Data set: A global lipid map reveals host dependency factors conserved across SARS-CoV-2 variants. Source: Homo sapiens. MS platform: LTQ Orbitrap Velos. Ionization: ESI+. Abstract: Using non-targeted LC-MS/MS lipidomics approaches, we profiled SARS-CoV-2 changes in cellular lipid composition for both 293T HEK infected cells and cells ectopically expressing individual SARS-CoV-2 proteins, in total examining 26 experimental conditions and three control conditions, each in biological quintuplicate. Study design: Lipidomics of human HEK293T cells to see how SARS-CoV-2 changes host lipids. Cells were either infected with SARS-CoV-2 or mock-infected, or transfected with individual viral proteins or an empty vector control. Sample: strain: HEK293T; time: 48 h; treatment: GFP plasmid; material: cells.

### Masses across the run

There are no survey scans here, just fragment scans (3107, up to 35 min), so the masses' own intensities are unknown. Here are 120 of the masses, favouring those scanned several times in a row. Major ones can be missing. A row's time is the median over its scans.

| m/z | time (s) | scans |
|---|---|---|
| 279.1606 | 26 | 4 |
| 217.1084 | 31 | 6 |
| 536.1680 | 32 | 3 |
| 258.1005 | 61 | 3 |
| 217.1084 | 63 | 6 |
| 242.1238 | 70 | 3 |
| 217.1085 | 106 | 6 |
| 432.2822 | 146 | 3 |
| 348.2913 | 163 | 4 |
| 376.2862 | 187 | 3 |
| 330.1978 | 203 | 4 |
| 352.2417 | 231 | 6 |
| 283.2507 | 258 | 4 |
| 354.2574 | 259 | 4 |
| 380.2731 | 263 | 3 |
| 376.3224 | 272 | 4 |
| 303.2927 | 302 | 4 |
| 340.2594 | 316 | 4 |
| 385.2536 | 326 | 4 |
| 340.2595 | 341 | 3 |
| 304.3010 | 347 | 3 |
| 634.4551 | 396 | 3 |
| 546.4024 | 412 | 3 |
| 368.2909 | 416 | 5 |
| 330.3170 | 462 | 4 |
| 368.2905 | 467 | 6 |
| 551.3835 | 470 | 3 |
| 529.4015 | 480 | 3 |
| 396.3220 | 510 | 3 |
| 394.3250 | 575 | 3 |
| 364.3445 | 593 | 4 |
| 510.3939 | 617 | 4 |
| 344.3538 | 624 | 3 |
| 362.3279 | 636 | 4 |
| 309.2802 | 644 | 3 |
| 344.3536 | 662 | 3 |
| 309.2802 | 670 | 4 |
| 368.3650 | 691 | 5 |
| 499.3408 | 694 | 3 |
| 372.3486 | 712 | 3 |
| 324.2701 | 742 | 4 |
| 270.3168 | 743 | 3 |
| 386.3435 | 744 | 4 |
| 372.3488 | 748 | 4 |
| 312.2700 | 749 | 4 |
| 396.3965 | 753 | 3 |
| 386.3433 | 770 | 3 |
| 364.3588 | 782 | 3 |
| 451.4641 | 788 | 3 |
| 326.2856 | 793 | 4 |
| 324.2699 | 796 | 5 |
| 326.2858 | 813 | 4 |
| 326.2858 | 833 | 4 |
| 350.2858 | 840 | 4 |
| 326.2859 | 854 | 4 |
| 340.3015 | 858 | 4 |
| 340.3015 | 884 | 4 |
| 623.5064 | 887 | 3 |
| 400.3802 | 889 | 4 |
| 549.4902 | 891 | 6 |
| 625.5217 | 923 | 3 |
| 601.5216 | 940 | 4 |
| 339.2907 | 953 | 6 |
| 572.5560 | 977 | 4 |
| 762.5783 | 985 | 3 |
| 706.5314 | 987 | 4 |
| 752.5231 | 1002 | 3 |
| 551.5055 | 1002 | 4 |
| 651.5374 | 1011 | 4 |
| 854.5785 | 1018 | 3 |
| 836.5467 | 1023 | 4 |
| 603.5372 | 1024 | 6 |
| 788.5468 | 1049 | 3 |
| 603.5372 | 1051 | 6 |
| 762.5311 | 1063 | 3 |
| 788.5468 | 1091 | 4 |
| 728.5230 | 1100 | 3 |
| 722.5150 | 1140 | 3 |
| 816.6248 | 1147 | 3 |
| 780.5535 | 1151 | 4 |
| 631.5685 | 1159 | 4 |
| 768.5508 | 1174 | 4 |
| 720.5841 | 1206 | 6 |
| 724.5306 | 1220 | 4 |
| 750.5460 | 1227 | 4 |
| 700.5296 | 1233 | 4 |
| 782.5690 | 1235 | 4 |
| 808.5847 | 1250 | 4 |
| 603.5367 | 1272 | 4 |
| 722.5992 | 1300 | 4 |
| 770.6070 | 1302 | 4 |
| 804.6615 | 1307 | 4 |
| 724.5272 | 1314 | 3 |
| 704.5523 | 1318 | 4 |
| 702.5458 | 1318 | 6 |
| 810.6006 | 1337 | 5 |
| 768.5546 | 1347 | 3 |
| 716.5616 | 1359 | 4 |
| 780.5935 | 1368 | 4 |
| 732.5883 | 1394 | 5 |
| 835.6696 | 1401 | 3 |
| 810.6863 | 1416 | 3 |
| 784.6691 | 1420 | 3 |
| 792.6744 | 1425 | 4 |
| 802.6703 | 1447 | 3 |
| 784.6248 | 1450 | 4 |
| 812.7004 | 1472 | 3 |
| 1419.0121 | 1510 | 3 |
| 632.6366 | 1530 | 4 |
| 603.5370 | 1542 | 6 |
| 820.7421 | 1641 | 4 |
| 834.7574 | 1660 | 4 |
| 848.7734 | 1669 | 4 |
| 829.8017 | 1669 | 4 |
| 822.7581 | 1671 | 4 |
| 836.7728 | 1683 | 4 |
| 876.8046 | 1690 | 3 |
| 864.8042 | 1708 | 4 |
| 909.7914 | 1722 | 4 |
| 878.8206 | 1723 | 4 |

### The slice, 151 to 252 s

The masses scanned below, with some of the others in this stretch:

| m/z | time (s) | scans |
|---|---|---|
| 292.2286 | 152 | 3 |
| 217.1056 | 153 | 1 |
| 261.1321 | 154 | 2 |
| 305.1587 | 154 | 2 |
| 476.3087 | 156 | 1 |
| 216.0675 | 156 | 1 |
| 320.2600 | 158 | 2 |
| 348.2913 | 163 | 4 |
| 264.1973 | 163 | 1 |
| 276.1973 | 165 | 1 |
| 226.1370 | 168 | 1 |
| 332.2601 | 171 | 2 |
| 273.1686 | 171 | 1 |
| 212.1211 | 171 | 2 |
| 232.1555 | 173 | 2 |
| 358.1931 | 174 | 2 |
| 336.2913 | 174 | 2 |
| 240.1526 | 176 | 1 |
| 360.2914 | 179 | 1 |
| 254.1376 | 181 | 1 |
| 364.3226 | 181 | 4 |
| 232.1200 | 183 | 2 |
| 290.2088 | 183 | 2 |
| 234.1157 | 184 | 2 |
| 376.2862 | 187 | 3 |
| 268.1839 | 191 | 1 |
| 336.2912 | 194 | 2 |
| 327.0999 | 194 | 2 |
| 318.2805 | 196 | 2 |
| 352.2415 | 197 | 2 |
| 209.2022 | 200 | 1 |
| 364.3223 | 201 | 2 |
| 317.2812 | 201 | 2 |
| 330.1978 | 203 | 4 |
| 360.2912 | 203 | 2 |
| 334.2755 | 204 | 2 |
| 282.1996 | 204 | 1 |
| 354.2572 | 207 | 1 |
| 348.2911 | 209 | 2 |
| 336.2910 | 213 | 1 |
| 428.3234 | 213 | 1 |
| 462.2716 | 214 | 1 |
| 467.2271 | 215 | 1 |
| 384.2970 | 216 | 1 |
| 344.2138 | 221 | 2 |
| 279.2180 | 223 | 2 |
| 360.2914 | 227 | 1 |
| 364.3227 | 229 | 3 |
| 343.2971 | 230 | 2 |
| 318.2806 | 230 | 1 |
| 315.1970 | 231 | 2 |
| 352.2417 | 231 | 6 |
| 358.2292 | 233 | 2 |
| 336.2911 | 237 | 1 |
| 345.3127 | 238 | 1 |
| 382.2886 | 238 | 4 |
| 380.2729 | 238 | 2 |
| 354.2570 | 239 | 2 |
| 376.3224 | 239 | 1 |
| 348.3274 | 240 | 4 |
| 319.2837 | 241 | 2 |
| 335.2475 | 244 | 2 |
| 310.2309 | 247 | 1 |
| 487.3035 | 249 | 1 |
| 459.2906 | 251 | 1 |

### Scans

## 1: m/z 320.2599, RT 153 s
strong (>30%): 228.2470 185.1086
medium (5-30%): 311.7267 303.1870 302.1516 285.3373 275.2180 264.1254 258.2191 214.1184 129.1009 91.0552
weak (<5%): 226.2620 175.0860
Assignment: Ion formula probably C20H34NO2+. Some main peaks are unassigned, so the spectrum may be mixed.

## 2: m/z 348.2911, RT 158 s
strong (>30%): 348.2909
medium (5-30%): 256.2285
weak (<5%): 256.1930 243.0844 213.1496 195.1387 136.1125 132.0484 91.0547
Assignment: Ion C22H38NO2+, likely [M]+ of C22H38NO2; structure open.
Candidates for C22H38NO2 [M]+, with the chance of each:
  C[N+](C)(CCCCCCCCCCCCC(=O)O)Cc1ccccc1 (in silico) 15%
  Benzyl-(1-methoxycarbonyl-undecyl)-dimethyl-ammonium, CCCCCCCCCCC(C(=O)OC)[N+](C)(C)Cc1ccccc1 9%
  something else 76%
Assigned peaks:
  91.0547 C7H7+
  136.1125 C9H14N+
  195.1387 C12H19O2+
  256.2285 C15H30NO2+ (C7H8 lost)
  348.2909 C22H38NO2+ precursor

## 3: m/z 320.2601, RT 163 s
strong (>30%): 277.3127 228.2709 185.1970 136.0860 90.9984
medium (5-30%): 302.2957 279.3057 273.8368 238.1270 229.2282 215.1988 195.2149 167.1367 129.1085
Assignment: Ion formula probably C20H34NO2+. This scan alone may not settle the call. Some main peaks are unassigned, so the spectrum may be mixed.

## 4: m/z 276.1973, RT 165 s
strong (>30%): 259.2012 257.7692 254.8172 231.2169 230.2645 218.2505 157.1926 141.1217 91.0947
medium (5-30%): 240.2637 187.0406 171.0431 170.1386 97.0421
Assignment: Ion formula probably C17H26NO2+. This scan alone may not settle the call. Some main peaks are unassigned, so the spectrum may be mixed.

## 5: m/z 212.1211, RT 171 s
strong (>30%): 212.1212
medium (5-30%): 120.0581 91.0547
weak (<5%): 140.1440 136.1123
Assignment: Ion C12H19ClN+, likely [M+H]+ of C12H18ClN; structure open.
Candidates, with the chance of each:
  Mefenorex, CC(Cc1ccccc1)NCCCCl as [M+H]+ 41%
  benzyl-(2-chloroethyl)-ethyl-methylazanium, CC[N+](C)(CCCl)Cc1ccccc1 as [M]+ 5%
  something else 54%
Assigned peaks:
  91.0547 C7H7+
  120.0581 C5H11ClN+ (C7H8 lost)
  212.1212 C12H19ClN+ precursor

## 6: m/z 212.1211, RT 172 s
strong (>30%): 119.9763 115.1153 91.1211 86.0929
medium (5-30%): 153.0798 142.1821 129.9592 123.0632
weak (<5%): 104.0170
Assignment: Composition C12H19ClN+; not identified further. This scan alone may not settle the call. Some main peaks are unassigned, so the spectrum may be mixed.

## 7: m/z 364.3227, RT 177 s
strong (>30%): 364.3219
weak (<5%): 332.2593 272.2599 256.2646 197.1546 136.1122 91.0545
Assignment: Ion C23H42NO2+, likely [M]+ of C23H42NO2; structure open. Likely class: Benzene and substituted derivatives.
Candidates for C23H42NO2 [M]+, with the chance of each:
  benzoxonium chloride, CCCCCCCCCCCC[N+](CCO)(CCO)Cc1ccccc1 27%
  C[N+](C)(CCCCCCCCCCCCC(O)CO)Cc1ccccc1 (in silico) 9%
  something else 64%
Assigned peaks:
  91.0545 C7H7+
  136.1122 C9H14N+
  197.1546 C12H21O2+
  256.2646 C16H34NO+
  272.2599 C16H34NO2+ (C7H8 lost)
  364.3219 C23H42NO2+ precursor

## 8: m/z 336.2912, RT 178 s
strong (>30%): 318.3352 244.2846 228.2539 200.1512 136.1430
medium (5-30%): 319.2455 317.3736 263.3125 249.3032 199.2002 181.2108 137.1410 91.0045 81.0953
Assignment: Ion formula probably C21H38NO2+. Some main peaks are unassigned, so the spectrum may be mixed.

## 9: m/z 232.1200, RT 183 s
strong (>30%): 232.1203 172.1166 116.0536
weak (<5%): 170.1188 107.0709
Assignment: Ion formula probably C11H22NS2+. This scan alone may not settle the call.
Assigned peaks:
  116.0536 C5H10NS+
  172.1166 C9H18NS+ (C2H4S lost)
  232.1203 C11H22NS2+ precursor

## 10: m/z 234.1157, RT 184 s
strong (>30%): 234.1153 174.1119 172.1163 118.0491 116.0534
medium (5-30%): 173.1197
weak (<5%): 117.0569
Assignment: Ion formula probably C11H22NS2+. The selected precursor is its M+2 isotope peak.

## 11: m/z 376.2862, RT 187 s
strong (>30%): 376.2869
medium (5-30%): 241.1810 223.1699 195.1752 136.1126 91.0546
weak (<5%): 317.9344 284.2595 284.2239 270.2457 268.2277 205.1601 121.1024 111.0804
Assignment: Composition C23H38NO3+; not identified further.
Assigned peaks:
  91.0546 C7H7+
  111.0804 C7H11O+
  136.1126 C9H14N+
  195.1752 C13H23O+
  223.1699 C14H23O2+
  241.1810 C14H25O3+
  268.2277 C16H30NO2+
  284.2239 C16H30NO3+ (C7H8 lost)
  284.2595 C17H34NO2+ (C6H4O lost)
  376.2869 C23H38NO3+ precursor

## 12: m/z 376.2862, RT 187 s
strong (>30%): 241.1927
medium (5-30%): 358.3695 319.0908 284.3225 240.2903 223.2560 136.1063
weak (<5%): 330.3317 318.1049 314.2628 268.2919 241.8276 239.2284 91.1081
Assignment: Ion formula probably C23H38NO3+.

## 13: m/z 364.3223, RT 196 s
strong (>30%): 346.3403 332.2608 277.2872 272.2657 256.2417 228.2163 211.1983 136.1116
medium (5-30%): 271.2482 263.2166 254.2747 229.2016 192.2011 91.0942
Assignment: Composition C23H42NO2+; not identified further. Some main peaks are unassigned, so the spectrum may be mixed.

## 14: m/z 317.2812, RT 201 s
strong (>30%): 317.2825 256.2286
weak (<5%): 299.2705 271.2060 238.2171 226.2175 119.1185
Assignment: Ion C17H37N2O3+, likely [M+H]+ of C17H36N2O3; structure open.
Candidates for C17H36N2O3 [M+H]+, with the chance of each:
  O=C(CCCCCCCCCCCO)NCCCNCCO (in silico) 8%
  CCCCCCCCCC(O)CC(=O)NCCCNCCO (in silico) 7%
  something else 85%
Assigned peaks:
  256.2286 C15H30NO2+ (C2H7NO lost)
  317.2825 C17H37N2O3+ precursor

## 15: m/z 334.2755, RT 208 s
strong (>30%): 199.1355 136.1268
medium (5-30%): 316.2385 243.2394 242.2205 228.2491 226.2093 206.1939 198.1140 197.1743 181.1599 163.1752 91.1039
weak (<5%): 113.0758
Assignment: Ion formula probably C21H36NO2+. Some main peaks are unassigned, so the spectrum may be mixed.

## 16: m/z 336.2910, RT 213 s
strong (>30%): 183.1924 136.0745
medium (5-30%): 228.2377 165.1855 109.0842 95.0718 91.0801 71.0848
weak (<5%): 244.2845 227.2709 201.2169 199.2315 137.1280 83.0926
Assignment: Ion formula probably C21H38NO2+.

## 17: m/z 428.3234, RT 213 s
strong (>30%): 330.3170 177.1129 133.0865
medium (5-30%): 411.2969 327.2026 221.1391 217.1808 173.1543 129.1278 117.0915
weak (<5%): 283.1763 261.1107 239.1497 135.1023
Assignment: Ion C20H46NO8+, likely [M+NH4]+ of C20H42O8; structure open.
Candidates for C20H42O8 [M+NH4]+, with the chance of each:
  CCCCCCOCCOCCOCCOCCOCCOCCOCCO 51%
  CCC(C)CCOCCOCCOCCOCCOCCOCCOCCO 10%
  CC(C)(C)CCOCCOCCOCCOCCOCCOCCOCCO 6%
  CCCC(C)COCCOCCOCCOCCOCCOCCOCCO 3%
  something else 30%
Assigned peaks:
  117.0915 C6H13O2+
  129.1278 C8H17O+
  133.0865 C6H13O3+
  173.1543 C10H21O2+
  177.1129 C8H17O4+
  217.1808 C12H25O3+
  221.1391 C10H21O5+
  327.2026 C14H31O8+
  411.2969 C20H43O8+ (NH3 lost)

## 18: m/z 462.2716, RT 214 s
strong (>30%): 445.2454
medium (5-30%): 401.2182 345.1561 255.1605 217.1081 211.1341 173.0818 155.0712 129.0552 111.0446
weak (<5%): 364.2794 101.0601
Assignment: Ion C22H40NO9+, likely [M+NH4]+ of C22H36O9; structure open.
Assigned peaks:
  111.0446 C6H7O2+
  129.0552 C6H9O3+
  155.0712 C8H11O3+
  173.0818 C8H13O4+
  211.1341 C12H19O3+
  217.1081 C10H17O5+
  255.1605 C14H23O4+
  345.1561 C16H25O8+
  401.2182 C20H33O8+ (C2H7NO lost)
  445.2454 C22H37O9+ (NH3 lost)

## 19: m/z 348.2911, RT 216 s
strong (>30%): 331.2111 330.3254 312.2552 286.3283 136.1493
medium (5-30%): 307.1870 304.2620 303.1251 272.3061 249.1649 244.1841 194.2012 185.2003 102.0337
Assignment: Ion formula probably C22H38NO2+. Some main peaks are unassigned, so the spectrum may be mixed.

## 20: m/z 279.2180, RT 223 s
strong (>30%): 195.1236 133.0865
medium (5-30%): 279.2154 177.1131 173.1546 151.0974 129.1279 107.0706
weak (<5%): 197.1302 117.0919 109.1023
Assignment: Ion C14H31O5+, likely [M+H]+ of C14H30O5; structure open. Likely class: Organooxygen compounds.
Candidates for C14H30O5 [M+H]+, with the chance of each:
  2-[2-[2-(2-hexoxyethoxy)ethoxy]ethoxy]ethanol, CCCCCCOCCOCCOCCOCCO (in silico) 13%
  2-[2-[2-[2-(3-methylpentoxy)ethoxy]ethoxy]ethoxy]ethanol, CCC(C)CCOCCOCCOCCOCCO 6%
  2-[2-[2-[2-(4-methylpentoxy)ethoxy]ethoxy]ethoxy]ethanol, CC(C)CCCOCCOCCOCCOCCO 3%
  something else 78%
Assigned peaks:
  107.0706 C4H11O3+
  117.0919 C6H13O2+
  129.1279 C8H17O+
  133.0865 C6H13O3+
  151.0974 C6H15O4+
  173.1546 C10H21O2+
  177.1131 C8H17O4+
  195.1236 C8H19O5+ (C6H12 lost)
  279.2154 C14H31O5+ precursor

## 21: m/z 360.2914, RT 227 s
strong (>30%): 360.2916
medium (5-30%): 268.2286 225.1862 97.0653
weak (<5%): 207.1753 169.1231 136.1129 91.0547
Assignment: Composition C23H38NO2+; not identified further.
Assigned peaks:
  91.0547 C7H7+
  97.0653 C6H9O+
  136.1129 C9H14N+
  207.1753 C14H23O+
  225.1862 C14H25O2+
  268.2286 C16H30NO2+ (C7H8 lost)
  360.2916 C23H38NO2+ precursor

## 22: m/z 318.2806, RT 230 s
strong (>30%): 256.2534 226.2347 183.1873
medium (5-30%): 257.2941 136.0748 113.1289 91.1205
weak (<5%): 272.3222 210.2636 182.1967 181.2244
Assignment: Ion formula probably C21H36NO+. This scan alone may not settle the call. Some main peaks are unassigned, so the spectrum may be mixed.

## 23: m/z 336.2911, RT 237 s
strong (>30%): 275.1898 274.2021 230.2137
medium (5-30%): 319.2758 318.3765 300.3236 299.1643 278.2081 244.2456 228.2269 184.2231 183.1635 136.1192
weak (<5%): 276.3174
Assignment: Ion formula probably C21H38NO2+. Some main peaks are unassigned, so the spectrum may be mixed.

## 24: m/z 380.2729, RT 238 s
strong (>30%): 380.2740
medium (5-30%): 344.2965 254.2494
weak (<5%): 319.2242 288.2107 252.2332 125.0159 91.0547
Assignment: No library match. Candidate ion formulas, none certain: C23H39ClNO+ 0.11. Precursor loses HCl to 344.2965. By mass alone: 91.0547 C7H7+. Commonly read as 91.0547 (benzyl or tropylium), though other structures fit.

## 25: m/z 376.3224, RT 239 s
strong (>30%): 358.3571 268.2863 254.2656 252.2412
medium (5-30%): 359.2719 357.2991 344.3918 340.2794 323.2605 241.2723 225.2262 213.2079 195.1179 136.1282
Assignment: Ion formula probably C24H42NO2+. Some main peaks are unassigned, so the spectrum may be mixed.

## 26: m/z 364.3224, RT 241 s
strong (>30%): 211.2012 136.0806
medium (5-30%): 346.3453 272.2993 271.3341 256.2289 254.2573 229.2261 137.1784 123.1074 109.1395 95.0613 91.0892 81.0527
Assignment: Ion C23H42NO2+, likely [M+H]+ of C23H41NO2; structure open. Some main peaks are unassigned, so the spectrum may be mixed.

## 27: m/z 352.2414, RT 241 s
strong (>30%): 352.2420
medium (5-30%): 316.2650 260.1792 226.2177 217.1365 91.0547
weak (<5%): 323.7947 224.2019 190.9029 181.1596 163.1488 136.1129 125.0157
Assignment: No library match. Candidate ion formulas, none certain: C20H35NO2P+ 0.21. Precursor loses HCl to 316.2650. By mass alone: 136.1129 C9H14N+, 91.0547 C7H7+. Commonly read as 91.0547 (benzyl or tropylium), though other structures fit.

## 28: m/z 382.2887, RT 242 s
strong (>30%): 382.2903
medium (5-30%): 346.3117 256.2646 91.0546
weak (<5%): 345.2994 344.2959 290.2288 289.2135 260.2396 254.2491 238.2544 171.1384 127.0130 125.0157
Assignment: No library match. Candidate ion formulas, none certain: C23H41ClNO+ 0.22. Precursor loses HCl to 346.3117. By mass alone: 171.1384 C10H19O2+, 91.0546 C7H7+. Commonly read as 91.0546 (benzyl or tropylium), though other structures fit.

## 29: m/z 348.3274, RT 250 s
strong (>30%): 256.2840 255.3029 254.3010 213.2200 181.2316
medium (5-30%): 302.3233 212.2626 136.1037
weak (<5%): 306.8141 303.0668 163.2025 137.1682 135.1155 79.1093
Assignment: Ion formula probably C23H42NO+. This scan alone may not settle the call. Some main peaks are unassigned, so the spectrum may be mixed.

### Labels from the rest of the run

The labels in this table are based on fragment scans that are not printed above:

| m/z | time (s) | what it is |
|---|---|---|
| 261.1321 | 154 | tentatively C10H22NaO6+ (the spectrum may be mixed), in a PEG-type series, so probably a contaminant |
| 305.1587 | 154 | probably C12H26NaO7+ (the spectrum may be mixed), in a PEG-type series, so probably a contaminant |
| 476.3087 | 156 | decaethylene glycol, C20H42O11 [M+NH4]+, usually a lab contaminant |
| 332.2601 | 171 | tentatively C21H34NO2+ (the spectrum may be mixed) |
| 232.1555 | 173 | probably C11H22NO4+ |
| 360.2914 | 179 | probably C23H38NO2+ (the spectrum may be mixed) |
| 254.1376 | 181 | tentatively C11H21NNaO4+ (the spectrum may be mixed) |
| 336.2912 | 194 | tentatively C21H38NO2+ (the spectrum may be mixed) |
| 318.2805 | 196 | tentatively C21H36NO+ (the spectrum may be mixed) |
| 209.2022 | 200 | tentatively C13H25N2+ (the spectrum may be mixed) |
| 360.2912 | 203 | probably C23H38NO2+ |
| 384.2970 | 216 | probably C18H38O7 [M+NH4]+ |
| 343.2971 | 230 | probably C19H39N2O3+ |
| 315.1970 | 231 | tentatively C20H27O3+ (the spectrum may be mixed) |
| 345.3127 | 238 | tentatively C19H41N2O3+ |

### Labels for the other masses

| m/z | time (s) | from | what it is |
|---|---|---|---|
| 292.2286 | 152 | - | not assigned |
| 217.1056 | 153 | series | probably an ethoxylated polymer, one of a series with steps of C2H4O |
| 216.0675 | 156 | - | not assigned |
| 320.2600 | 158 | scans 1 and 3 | tentatively C20H34NO2+ (the spectrum may be mixed) |
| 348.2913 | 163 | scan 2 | probably C22H38NO2 [M]+ |
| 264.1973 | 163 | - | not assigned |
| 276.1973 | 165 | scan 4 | tentatively C17H26NO2+ (the spectrum may be mixed) |
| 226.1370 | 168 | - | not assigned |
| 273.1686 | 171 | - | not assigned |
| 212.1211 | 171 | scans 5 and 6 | probably C12H18ClN [M+H]+ |
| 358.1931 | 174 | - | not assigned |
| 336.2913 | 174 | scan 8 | tentatively C21H38NO2+ (the spectrum may be mixed) |
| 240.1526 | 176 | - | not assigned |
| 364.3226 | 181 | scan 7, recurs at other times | probably C23H42NO2 [M]+ (perhaps background, or a peak's tail) |
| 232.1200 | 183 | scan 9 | tentatively C11H22NS2+ |
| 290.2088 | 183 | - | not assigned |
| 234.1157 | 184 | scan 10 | perhaps an isotope peak of C11H22NS2+ |
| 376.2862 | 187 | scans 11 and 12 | C23H38NO3+ |
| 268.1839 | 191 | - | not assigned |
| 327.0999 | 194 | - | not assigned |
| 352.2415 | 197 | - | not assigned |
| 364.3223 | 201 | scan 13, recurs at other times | probably C23H42NO2+ (the spectrum may be mixed) (perhaps background, or a peak's tail) |
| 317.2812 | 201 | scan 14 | probably C17H36N2O3 [M+H]+ |
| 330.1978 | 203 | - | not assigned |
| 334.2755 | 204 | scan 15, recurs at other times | tentatively C21H36NO2+ (the spectrum may be mixed) (perhaps background, or a peak's tail) |
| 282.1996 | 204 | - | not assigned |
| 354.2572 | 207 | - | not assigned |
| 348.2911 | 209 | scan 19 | tentatively C22H38NO2+ (the spectrum may be mixed) |
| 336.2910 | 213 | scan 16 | tentatively C21H38NO2+ |
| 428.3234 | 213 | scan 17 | probably C20H42O8 [M+NH4]+ |
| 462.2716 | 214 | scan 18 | probably C22H36O9 [M+NH4]+ |
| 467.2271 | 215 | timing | probably [M+Na]+ of the molecule that gives 462.2716 (C22H36O9) |
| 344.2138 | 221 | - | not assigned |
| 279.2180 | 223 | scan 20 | probably C14H30O5 [M+H]+ |
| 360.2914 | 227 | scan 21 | C23H38NO2+ |
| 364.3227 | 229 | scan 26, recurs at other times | probably C23H41NO2 [M+H]+ (the spectrum may be mixed) (perhaps background, or a peak's tail) |
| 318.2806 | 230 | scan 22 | tentatively C21H36NO+ (the spectrum may be mixed) |
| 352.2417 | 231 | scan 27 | not assigned |
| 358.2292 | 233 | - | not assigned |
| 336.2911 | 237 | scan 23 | tentatively C21H38NO2+ (the spectrum may be mixed) |
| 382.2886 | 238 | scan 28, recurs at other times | not assigned (perhaps background, or a peak's tail) |
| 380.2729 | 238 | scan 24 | not assigned |
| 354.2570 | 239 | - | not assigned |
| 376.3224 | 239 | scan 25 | tentatively C24H42NO2+ (the spectrum may be mixed) |
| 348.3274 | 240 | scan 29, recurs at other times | tentatively C23H42NO+ (the spectrum may be mixed) (perhaps background, or a peak's tail) |
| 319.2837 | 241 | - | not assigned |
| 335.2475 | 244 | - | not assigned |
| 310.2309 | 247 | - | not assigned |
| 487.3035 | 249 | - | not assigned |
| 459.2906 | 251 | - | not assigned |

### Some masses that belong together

- At 214 s, 2 masses probably come from one molecule, C22H36O9: 462.2716 [M+NH4]+ and 467.2271 [M+Na]+.